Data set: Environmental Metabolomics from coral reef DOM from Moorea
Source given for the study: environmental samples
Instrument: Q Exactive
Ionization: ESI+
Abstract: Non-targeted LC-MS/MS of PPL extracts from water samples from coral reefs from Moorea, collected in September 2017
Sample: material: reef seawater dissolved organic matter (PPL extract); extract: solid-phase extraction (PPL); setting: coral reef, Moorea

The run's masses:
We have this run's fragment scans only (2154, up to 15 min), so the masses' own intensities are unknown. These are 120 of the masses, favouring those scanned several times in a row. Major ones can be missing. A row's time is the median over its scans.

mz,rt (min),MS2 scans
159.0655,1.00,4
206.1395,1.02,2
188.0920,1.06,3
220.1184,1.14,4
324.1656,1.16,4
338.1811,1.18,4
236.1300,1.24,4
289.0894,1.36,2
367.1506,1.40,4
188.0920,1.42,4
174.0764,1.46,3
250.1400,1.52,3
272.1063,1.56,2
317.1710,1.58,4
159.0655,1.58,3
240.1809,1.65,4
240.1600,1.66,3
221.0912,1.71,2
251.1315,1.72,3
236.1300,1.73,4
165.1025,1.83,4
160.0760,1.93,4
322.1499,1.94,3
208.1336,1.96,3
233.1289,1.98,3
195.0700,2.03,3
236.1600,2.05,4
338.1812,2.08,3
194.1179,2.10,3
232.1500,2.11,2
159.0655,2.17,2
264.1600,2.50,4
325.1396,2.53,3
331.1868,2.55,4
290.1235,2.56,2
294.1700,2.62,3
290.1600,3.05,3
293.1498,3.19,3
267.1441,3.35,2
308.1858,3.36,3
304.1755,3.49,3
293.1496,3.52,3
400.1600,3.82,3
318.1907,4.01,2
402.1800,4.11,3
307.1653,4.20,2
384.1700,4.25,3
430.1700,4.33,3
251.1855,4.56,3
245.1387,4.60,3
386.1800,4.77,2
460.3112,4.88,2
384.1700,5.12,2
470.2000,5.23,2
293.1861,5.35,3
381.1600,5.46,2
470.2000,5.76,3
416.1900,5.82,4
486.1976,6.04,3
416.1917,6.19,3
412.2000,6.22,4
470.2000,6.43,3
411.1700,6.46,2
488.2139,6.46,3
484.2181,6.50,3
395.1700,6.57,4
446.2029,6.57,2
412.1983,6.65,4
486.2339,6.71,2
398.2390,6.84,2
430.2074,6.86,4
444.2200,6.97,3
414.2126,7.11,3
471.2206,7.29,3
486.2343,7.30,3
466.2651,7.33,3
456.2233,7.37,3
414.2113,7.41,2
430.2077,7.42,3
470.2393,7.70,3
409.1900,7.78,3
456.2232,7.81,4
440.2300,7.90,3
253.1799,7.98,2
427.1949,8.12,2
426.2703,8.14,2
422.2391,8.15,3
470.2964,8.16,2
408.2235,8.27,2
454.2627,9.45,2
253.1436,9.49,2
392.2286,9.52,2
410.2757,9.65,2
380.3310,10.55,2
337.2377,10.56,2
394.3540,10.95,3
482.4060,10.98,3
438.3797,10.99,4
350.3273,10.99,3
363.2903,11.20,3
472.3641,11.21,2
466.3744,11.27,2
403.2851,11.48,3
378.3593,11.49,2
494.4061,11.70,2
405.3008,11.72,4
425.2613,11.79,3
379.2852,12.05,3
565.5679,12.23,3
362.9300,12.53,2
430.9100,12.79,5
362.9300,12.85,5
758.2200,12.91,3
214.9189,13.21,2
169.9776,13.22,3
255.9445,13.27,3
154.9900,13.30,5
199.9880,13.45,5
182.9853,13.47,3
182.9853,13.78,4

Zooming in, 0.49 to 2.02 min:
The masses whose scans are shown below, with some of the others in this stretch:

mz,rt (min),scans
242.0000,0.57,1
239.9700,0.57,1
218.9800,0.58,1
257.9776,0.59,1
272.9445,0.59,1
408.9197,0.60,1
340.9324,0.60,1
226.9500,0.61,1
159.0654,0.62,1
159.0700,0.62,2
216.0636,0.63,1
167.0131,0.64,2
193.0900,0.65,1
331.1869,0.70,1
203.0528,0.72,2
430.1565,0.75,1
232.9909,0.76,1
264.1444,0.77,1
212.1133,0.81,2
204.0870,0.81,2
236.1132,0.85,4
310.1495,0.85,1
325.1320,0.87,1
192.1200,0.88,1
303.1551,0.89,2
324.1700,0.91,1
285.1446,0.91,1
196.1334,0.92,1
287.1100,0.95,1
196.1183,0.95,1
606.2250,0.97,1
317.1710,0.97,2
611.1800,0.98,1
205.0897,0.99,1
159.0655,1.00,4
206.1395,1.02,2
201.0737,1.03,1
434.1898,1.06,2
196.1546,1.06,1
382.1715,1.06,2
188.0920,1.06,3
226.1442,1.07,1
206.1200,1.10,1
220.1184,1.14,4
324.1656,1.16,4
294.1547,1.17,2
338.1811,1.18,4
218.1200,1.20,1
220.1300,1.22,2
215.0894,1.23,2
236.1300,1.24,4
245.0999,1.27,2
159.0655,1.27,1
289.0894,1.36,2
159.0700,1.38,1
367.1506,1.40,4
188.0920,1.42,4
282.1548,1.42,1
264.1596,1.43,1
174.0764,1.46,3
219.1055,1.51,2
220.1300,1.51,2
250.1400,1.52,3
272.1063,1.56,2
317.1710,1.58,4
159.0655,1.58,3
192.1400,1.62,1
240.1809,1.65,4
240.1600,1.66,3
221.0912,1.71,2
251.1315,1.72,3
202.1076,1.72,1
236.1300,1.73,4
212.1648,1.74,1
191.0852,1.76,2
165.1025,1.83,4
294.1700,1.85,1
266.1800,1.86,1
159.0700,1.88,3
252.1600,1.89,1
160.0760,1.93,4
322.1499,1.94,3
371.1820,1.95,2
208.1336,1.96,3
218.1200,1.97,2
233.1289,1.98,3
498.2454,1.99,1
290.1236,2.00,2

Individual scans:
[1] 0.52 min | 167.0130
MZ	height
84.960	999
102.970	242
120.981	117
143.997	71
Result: Reads as inorganic or metal-containing ion. (p = 0.80)

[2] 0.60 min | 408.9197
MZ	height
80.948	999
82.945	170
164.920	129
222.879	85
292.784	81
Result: Reads as inorganic or metal-containing ion. (p = 0.80)

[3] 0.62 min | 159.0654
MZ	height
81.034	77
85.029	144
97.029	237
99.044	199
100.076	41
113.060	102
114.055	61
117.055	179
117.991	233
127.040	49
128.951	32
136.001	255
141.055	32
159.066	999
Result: Ion C7H11O4+, likely [M+H]+ of C7H10O4; structure open. (p = 0.86).
Peaks:
- m/z 159.066 precursor
- m/z 141.055 C7H9O3+ loss of H2O
- m/z 127.040 C6H7O3+ loss of CH4O
- m/z 117.055 C5H9O3+ loss of C2H2O
- m/z 113.060 C6H9O2+ loss of CH2O2
- m/z 99.044 C5H7O2+ loss of C2H4O2
- m/z 97.029 C5H5O2+ loss of C2H6O2
- m/z 85.029 C4H5O2+ loss of C3H6O2
- m/z 81.034 C5H5O+ loss of C2H6O3

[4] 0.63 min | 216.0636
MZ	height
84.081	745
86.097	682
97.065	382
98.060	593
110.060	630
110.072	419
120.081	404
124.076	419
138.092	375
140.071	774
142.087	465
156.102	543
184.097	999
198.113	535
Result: Ion C7H15KNO4+, likely [M+K]+ of C7H15NO4; structure open. This ion alone may not settle the call. (p = 0.74).
Peaks:
- m/z 142.087 C7H12NO2+
- m/z 140.071 C7H10NO2+
- m/z 124.076 C7H10NO+
- m/z 110.060 C6H8NO+
- m/z 98.060 C5H8NO+
- m/z 97.065 C6H9O+
- m/z 86.097 C5H12N+
- m/z 84.081 C5H10N+

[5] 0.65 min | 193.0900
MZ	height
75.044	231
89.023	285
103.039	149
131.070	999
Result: Ion C8H17O3S+, likely [M]+ of C8H17O3S; structure open. (p = 0.74).
Peaks:
- m/z 131.070 C6H11O3+ loss of C2H6S
- m/z 103.039 C4H7O3+ loss of C4H10S
- m/z 89.023 C3H5O3+
- m/z 75.044 C3H7O2+
Chance of each structure for C8H17O3S [M]+:
- COC(=O)C(O)CCC[S+](C)C (in silico): 0.12
- COC(=O)C(CC[S+](C)C)OC (in silico): 0.03
- not listed: 0.85

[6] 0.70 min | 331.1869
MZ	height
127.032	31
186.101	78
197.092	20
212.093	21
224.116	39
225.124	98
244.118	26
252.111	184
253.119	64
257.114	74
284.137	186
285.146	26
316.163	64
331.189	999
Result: Ion C15H27N2O6+, likely [M+H]+ of C15H26N2O6; structure open. (p = 0.79). Class: Carboxylic acids and derivatives.
Peaks:
- m/z 331.189 precursor
- m/z 316.163 C14H24N2O6+•
- m/z 285.146 C13H21N2O5+ loss of C2H6O
- m/z 284.137 C13H20N2O5+•
- m/z 257.114 C11H17N2O5+ loss of C4H10O
- m/z 253.119 C12H17N2O4+
- m/z 252.111 C12H16N2O4+•
- m/z 244.118 C11H18NO5+ loss of C4H9NO
- m/z 225.124 C11H17N2O3+
- m/z 224.116 C11H16N2O3+•
- m/z 212.093 C10H14NO4+
- m/z 197.092 C9H13N2O3+
Chance of each structure for C15H26N2O6 [M+H]+:
- CN=C1CC(O)(CO)CC(NC(C(=O)OC)C(C)OC)=C1OC (in silico): 0.11
- not listed: 0.89

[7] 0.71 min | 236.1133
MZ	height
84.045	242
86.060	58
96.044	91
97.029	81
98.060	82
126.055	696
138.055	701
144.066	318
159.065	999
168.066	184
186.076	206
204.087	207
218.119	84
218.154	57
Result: Ion C9H18NO6+, likely [M+H]+ of C9H17NO6; structure open. (p = 0.88).
Peaks:
- m/z 204.087 C8H14NO5+ loss of CH4O
- m/z 186.076 C8H12NO4+
- m/z 168.066 C8H10NO3+
- m/z 159.065 C7H11O4+ loss of C2H7NO2
- m/z 144.066 C6H10NO3+ loss of C3H8O3
- m/z 138.055 C7H8NO2+
- m/z 126.055 C6H8NO2+
- m/z 98.060 C5H8NO+
- m/z 97.029 C5H5O2+
- m/z 96.044 C5H6NO+
- m/z 86.060 C4H8NO+
- m/z 84.045 C4H6NO+

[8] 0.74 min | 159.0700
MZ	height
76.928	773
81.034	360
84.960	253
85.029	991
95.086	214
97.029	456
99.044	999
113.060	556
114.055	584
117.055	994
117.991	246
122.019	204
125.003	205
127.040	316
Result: Reads as inorganic or metal-containing ion. A better scan would help confirm this. (p = 0.78)

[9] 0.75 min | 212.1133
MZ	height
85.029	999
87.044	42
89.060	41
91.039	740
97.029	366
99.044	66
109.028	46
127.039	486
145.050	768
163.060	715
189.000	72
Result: [M+NH4]+ of C7H14O6; a weak lead is Methyl beta-galactoside, COC1OC(CO)C(O)C(O)C1O or something close to it. (p = 0.51). Class: Organooxygen compounds.
Peaks:
- m/z 163.060 C6H11O5+
- m/z 145.050 C6H9O4+
- m/z 127.039 C6H7O3+
- m/z 109.028 C6H5O2+
- m/z 99.044 C5H7O2+
- m/z 97.029 C5H5O2+
- m/z 91.039 C3H7O3+
- m/z 89.060 C4H9O2+
- m/z 87.044 C4H7O2+
- m/z 85.029 C4H5O2+

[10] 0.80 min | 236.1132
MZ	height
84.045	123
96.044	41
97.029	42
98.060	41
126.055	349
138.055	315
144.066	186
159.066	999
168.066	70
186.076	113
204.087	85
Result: Ion C9H18NO6+, likely [M+H]+ of C9H17NO6; structure open. (p = 0.89).
Peaks:
- m/z 204.087 C8H14NO5+ loss of CH4O
- m/z 186.076 C8H12NO4+
- m/z 168.066 C8H10NO3+
- m/z 159.066 C7H11O4+ loss of C2H7NO2
- m/z 144.066 C6H10NO3+ loss of C3H8O3
- m/z 138.055 C7H8NO2+
- m/z 126.055 C6H8NO2+
- m/z 98.060 C5H8NO+
- m/z 97.029 C5H5O2+
- m/z 96.044 C5H6NO+
- m/z 84.045 C4H6NO+

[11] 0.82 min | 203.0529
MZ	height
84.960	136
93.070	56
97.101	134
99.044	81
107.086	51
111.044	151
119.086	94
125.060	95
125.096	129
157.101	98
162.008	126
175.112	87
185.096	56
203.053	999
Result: Ion formula C6H12NaO6+; adduct and structure open. This ion alone may not settle the call.

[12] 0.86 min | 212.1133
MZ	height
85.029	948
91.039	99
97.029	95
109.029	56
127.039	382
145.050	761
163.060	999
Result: [M+NH4]+ of C7H14O6; a weak lead is Methyl beta-galactoside, COC1OC(CO)C(O)C(O)C1O or something close to it. (p = 0.51). Class: Organooxygen compounds.
Peaks:
- m/z 163.060 C6H11O5+
- m/z 145.050 C6H9O4+
- m/z 127.039 C6H7O3+
- m/z 109.029 C6H5O2+
- m/z 97.029 C5H5O2+
- m/z 91.039 C3H7O3+
- m/z 85.029 C4H5O2+

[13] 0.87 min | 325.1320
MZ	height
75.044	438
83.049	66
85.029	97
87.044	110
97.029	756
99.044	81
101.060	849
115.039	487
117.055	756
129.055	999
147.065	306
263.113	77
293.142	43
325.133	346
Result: Ranked ion formulas (unconfirmed): C13H25O7S+, score 0.89. The first would be C13H24O7S as [M+H]+. Under C13H25O7S+: fragment formulas: 263.113 C11H19O7+, 147.065 C6H11O4+, 129.055 C6H9O3+, 117.055 C5H9O3+, 115.039 C5H7O3+, 101.060 C5H9O2+, 99.044 C5H7O2+, 97.029 C5H5O2+, 87.044 C4H7O2+, 85.029 C4H5O2+, 83.049 C5H7O+, 75.044 C3H7O2+.

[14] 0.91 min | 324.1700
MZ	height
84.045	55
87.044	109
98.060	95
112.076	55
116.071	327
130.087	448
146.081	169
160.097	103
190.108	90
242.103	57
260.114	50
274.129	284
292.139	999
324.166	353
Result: Small ions: 160.097 C7H14NO3+, 146.081 C6H12NO3+, 130.087 C6H12NO2+, 116.071 C5H10NO2+, 112.076 C6H10NO+, 98.060 C5H8NO+, 87.044 C4H7O2+, 84.045 C4H6NO+.

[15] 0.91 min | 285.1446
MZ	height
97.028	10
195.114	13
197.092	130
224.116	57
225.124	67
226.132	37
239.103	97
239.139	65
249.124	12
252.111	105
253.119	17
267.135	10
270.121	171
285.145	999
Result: Likely Palythene, CC=CNC1=C(OC)C(=NCC(=O)O)CC(O)(CO)C1 (C13H20N2O5, [M+H]+). (p = 0.76). Class: Carboxylic acids and derivatives.
Peaks:
- m/z 285.145 precursor
- m/z 270.121 C12H18N2O5+•
- m/z 267.135 C13H19N2O4+ loss of H2O
- m/z 253.119 C12H17N2O4+ loss of CH4O
- m/z 252.111 C12H16N2O4+•
- m/z 249.124 C13H17N2O3+ loss of 2 H2O
- m/z 239.139 C12H19N2O3+ loss of CH2O2
- m/z 239.103 C11H15N2O4+ loss of C2H6O
- m/z 226.132 C11H18N2O3+•
- m/z 225.124 C11H17N2O3+ (piece *N=C1CC(O)(CO)CC(NC=CC)=C1OC)
- m/z 224.116 C11H16N2O3+•
- m/z 197.092 C9H13N2O3+ loss of C4H8O2
- m/z 195.114 C10H15N2O2+ loss of C3H6O3
- m/z 97.028 C5H5O2+
Chance of each structure for C13H20N2O5 [M+H]+:
- Palythene, CC=CNC1=C(OC)C(=NCC(=O)O)CC(O)(CO)C1: 0.76
- not listed: 0.24

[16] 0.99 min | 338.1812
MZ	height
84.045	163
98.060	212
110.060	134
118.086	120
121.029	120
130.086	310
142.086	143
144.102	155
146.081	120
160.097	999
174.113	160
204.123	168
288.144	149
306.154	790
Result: Mass differences fit CH4O to 306.154. Small ions: 174.113 C8H16NO3+, 160.097 C7H14NO3+, 146.081 C6H12NO3+, 144.102 C7H14NO2+, 142.086 C7H12NO2+, 130.086 C6H12NO2+, 118.086 C5H12NO2+, 110.060 C6H8NO+, 98.060 C5H8NO+, 84.045 C4H6NO+. Often a marker: 84.045 (glutamate or glutamine fragment); isomers are possible.

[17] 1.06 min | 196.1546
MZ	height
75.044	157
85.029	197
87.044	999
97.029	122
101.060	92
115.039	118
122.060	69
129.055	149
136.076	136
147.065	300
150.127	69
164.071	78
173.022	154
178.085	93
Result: Ion C8H22NO4+, likely [M+NH4]+ of C8H18O4; structure open. (p = 0.82).
Peaks:
- m/z 101.060 C5H9O2+
- m/z 87.044 C4H7O2+
- m/z 85.029 C4H5O2+
- m/z 75.044 C3H7O2+

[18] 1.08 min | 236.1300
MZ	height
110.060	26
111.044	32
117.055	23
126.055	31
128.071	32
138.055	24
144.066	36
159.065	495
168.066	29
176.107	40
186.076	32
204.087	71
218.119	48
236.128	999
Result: Best ion formula, uncertain: C13H18NO3+.

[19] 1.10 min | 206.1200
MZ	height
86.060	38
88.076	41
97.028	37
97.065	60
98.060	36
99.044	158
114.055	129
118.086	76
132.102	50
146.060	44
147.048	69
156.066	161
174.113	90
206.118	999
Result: Ion C12H16NO2+, likely [M+H]+ of C12H15NO2; structure open. (p = 0.78).
Peaks:
- m/z 206.118 precursor
- m/z 146.060 C9H8NO+ loss of C3H8O
- m/z 118.086 C5H12NO2+ loss of C7H4
- m/z 114.055 C5H8NO2+ loss of C7H8
- m/z 99.044 C5H7O2+
- m/z 98.060 C5H8NO+
- m/z 97.065 C6H9O+
- m/z 97.028 C5H5O2+
- m/z 88.076 C4H10NO+
- m/z 86.060 C4H8NO+

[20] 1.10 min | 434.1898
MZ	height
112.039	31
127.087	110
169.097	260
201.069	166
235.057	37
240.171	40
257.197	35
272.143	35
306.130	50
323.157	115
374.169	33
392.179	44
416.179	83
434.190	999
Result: Ion C17H32N5O4S2+, likely [M+H]+ of C17H31N5O4S2; structure open. (p = 0.86). Class: Carboxylic acids and derivatives.
Peaks:
- m/z 434.190 precursor
- m/z 416.179 C17H30N5O3S2+ loss of H2O
- m/z 392.179 C15H30N5O3S2+ loss of C2H2O
- m/z 374.169 C15H28N5O2S2+ loss of C2H4O2
- m/z 323.157 C12H27N4O2S2+
- m/z 306.130 C12H24N3O2S2+
- m/z 272.143 C12H22N3O2S+
- m/z 257.197 C12H25N4O2+
- m/z 240.171 C12H22N3O2+
- m/z 169.097 C8H13N2O2+
- m/z 127.087 C6H11N2O+
- m/z 112.039 C5H6NO2+

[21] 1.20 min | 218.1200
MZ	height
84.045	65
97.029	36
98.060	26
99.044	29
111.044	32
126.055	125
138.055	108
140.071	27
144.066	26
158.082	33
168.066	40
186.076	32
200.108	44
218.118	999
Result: Best ion formula, uncertain: C13H16NO2+. (p = 0.80).
Peaks:
- m/z 218.118 precursor
- m/z 200.108 C13H14NO+ loss of H2O
- m/z 140.071 C7H10NO2+ loss of C6H6
- m/z 138.055 C7H8NO2+ loss of C6H8
- m/z 126.055 C6H8NO2+ loss of C7H8
- m/z 111.044 C6H7O2+
- m/z 99.044 C5H7O2+
- m/z 98.060 C5H8NO+
- m/z 97.029 C5H5O2+
- m/z 84.045 C4H6NO+

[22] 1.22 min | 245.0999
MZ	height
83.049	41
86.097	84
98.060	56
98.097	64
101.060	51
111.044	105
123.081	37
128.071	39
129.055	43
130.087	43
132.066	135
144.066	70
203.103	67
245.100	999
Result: Small ions: 128.071 C6H10NO2+, 101.060 C5H9O2+, 98.097 C6H12N+, 98.060 C5H8NO+, 86.097 C5H12N+, 83.049 C5H7O+. Often a marker: 86.097 (leucine or isoleucine immonium); isomers are possible.

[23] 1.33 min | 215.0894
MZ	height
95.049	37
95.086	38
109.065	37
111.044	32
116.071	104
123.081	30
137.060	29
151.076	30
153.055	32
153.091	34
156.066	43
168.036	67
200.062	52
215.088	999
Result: Best ion formula, uncertain: C8H16NaO5+. A better scan would help confirm this.

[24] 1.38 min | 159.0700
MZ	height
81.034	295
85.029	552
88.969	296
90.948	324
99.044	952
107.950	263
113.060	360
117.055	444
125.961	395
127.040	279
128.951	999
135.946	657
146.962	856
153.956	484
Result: Reads as inorganic or metal-containing ion. A better scan would help confirm this. (p = 0.78)

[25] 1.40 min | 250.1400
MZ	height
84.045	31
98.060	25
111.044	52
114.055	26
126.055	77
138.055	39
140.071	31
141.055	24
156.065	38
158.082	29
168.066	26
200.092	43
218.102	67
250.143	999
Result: Ranked ion formulas (unconfirmed): C9H20N3O5+, score 0.88. The first would be C9H19N3O5 as [M+H]+. Under C9H20N3O5+: assigned product ions: 168.066 C8H10NO3+, 158.082 C7H12NO3+, 156.065 C7H10NO3+, 141.055 C7H9O3+, 140.071 C7H10NO2+, 138.055 C7H8NO2+, 126.055 C6H8NO2+, 114.055 C5H8NO2+, 111.044 C6H7O2+, 98.060 C5H8NO+, 84.045 C4H6NO+.

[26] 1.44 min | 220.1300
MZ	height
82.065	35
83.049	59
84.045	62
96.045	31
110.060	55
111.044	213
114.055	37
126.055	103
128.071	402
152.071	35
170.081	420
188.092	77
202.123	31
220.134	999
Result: Ranked ion formulas (unconfirmed): C8H18N3O4+, score 0.70. The first would be C8H17N3O4 as [M+H]+. Under C8H18N3O4+: assigned product ions: 128.071 C6H10NO2+, 126.055 C6H8NO2+, 114.055 C5H8NO2+, 111.044 C6H7O2+, 110.060 C6H8NO+, 96.045 C5H6NO+, 84.045 C4H6NO+, 83.049 C5H7O+, 82.065 C5H8N+.

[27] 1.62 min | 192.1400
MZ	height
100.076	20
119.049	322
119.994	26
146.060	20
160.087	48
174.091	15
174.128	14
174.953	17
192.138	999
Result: Small ions: 100.076 C5H10NO+.

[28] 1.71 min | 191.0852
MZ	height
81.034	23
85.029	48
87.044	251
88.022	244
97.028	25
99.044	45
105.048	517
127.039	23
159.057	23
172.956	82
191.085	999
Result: Ion C7H15N2O2S+, likely [M+H]+ of C7H14N2O2S; structure open. (p = 0.82).
Peaks:
- m/z 191.085 precursor
- m/z 105.048 C3H9N2S+ loss of C4H6O2
- m/z 99.044 C5H7O2+ loss of C2H8N2S
- m/z 97.028 C5H5O2+
- m/z 88.022 C3H6NS+
- m/z 87.044 C4H7O2+
- m/z 85.029 C4H5O2+
- m/z 81.034 C5H5O+

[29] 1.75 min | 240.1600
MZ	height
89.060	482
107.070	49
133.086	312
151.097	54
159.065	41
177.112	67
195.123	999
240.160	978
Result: Ion formula C13H22NO3+; adduct and structure open. A better scan would help confirm this.

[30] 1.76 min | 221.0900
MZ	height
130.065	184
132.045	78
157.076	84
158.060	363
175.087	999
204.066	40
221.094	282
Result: Ion C11H13N2O3+, likely [M+H]+ of C11H12N2O3; structure open. (p = 0.86). Class: Carboxylic acids and derivatives.
Peaks:
- m/z 221.094 precursor
- m/z 204.066 C11H10NO3+ loss of NH3
- m/z 175.087 C10H11N2O+ loss of CH2O2
- m/z 158.060 C10H8NO+ loss of CH5NO2
- m/z 157.076 C10H9N2+ loss of CH2O2 + H2O
- m/z 132.045 C8H6NO+ loss of C3H7NO2
- m/z 130.065 C9H8N+ loss of C2H5NO3
Chance of each structure:
- Oxindolylalanine, NC(CC1C(=O)Nc2ccccc21)C(=O)O as [M+H]+: 0.10
- 2-hydroxy-tryptophan, NC(Cc1c(O)[nH]c2ccccc12)C(=O)O as [M+H]+: 0.06
- NC(Cc1cccc(CC(=O)NO)c1)C(=O)O as [M+H-H2O]+: 0.03
- not listed: 0.81

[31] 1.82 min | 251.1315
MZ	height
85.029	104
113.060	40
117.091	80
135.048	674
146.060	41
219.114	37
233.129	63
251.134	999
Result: Small ions: 117.091 C6H13O2+. Ranked ion formulas (unconfirmed): C11H23O4S+, score 0.36.

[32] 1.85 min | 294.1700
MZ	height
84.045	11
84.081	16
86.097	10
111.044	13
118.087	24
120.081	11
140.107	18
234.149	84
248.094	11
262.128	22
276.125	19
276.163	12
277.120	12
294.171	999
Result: Best ion formula, uncertain: C16H24NO4+. (p = 0.55).
Peaks:
- m/z 294.171 precursor
- m/z 234.149 C14H20NO2+ loss of C2H4O2
- m/z 140.107 C8H14NO+
- m/z 120.081 C8H10N+
- m/z 118.087 C5H12NO2+
- m/z 111.044 C6H7O2+
- m/z 86.097 C5H12N+
- m/z 84.081 C5H10N+
- m/z 84.045 C4H6NO+

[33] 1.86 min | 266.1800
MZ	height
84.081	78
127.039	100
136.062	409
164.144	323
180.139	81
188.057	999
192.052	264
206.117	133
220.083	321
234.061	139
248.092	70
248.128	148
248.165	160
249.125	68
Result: Not annotated.

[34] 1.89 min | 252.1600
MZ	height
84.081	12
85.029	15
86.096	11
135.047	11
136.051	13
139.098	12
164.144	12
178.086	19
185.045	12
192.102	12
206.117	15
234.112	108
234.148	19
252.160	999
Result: Best ion formula, uncertain: C14H22NO3+. A better scan would help confirm this.

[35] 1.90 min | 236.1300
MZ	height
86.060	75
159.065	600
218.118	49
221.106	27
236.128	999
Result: Ion C13H18NO3+, likely [M+H]+ of C13H17NO3; structure open.

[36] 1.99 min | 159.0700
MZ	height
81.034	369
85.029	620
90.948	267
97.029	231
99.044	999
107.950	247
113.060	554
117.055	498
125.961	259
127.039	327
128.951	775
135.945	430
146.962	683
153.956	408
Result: Reads as inorganic or metal-containing ion. A better scan would help confirm this. (p = 0.78)

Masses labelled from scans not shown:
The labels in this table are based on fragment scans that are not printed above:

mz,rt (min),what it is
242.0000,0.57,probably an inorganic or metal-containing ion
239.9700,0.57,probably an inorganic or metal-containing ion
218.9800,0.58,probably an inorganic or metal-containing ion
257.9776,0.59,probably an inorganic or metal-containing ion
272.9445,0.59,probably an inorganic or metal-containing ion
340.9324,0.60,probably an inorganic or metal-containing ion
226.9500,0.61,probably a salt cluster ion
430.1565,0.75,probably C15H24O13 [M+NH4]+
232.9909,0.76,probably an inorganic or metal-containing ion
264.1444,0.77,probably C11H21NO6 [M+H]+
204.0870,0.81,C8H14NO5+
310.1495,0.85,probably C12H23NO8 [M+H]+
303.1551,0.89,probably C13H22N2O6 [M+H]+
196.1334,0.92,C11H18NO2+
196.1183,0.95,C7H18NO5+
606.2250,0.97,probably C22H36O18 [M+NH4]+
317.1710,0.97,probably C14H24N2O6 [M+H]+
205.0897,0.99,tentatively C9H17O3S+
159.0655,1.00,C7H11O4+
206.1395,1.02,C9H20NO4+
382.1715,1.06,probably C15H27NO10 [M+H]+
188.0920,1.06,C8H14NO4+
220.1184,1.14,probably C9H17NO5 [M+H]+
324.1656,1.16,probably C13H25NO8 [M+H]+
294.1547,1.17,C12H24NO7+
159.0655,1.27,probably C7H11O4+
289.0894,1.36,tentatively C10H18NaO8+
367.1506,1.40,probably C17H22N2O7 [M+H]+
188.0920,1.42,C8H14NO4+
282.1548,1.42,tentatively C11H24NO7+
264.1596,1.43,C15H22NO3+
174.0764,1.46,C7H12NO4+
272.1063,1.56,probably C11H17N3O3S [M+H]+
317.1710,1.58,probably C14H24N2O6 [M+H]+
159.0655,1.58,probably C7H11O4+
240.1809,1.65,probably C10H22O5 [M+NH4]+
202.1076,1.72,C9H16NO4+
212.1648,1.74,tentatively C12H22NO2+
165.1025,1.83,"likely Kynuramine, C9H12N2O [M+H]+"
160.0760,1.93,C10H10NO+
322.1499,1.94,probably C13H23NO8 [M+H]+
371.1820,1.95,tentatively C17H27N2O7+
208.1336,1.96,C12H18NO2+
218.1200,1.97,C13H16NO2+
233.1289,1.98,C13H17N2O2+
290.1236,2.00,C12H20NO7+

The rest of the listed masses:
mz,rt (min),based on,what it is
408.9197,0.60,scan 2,probably an inorganic or metal-containing ion
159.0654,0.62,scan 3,probably C7H10O4 [M+H]+
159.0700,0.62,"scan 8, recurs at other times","probably an inorganic or metal-containing ion (perhaps background, or a peak's tail)"
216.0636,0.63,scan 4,probably C7H15NO4 [M+K]+
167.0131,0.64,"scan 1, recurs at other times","probably an inorganic or metal-containing ion (perhaps background, or a peak's tail)"
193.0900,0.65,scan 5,probably C8H17O3S [M]+
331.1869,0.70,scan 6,probably C15H26N2O6 [M+H]+
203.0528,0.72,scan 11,probably C6H12NaO6+
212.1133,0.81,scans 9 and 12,"tentatively Methyl beta-galactoside or an isomer, C7H14O6 [M+NH4]+"
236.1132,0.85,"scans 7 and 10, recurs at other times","probably C9H17NO6 [M+H]+ (perhaps background, or a peak's tail)"
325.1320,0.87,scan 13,unknown
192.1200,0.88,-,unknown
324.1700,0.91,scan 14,unknown
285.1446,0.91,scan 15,"likely Palythene, C13H20N2O5 [M+H]+"
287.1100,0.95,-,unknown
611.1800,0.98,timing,probably [M+Na]+ of the molecule that gives 606.2250 (C22H36O18)
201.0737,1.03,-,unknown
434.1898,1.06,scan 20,probably C17H31N5O4S2 [M+H]+
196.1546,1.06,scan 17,probably C8H18O4 [M+NH4]+
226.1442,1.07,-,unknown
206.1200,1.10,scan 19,probably C12H15NO2 [M+H]+
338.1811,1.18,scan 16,unknown
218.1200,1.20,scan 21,tentatively C13H16NO2+
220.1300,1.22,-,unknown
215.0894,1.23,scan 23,tentatively C8H16NaO5+
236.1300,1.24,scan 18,tentatively C13H18NO3+
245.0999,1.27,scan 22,unknown
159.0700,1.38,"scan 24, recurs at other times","probably an inorganic or metal-containing ion (perhaps background, or a peak's tail)"
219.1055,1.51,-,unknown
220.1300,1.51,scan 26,unknown
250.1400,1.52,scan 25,unknown
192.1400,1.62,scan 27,unknown
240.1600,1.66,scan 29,probably C13H22NO3+
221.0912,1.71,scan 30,probably C11H12N2O3 [M+H]+
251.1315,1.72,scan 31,unknown
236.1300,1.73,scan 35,probably C13H17NO3 [M+H]+
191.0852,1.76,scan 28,probably C7H14N2O2S [M+H]+
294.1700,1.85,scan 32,tentatively C16H24NO4+
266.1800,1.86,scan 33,unknown
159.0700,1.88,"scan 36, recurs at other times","probably an inorganic or metal-containing ion (perhaps background, or a peak's tail)"
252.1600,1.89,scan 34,tentatively C14H22NO3+
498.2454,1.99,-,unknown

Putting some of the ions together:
- At 0.97 min, 2 masses probably come from one molecule, C22H36O18: 606.2250 [M+NH4]+ and 611.1800 [M+Na]+.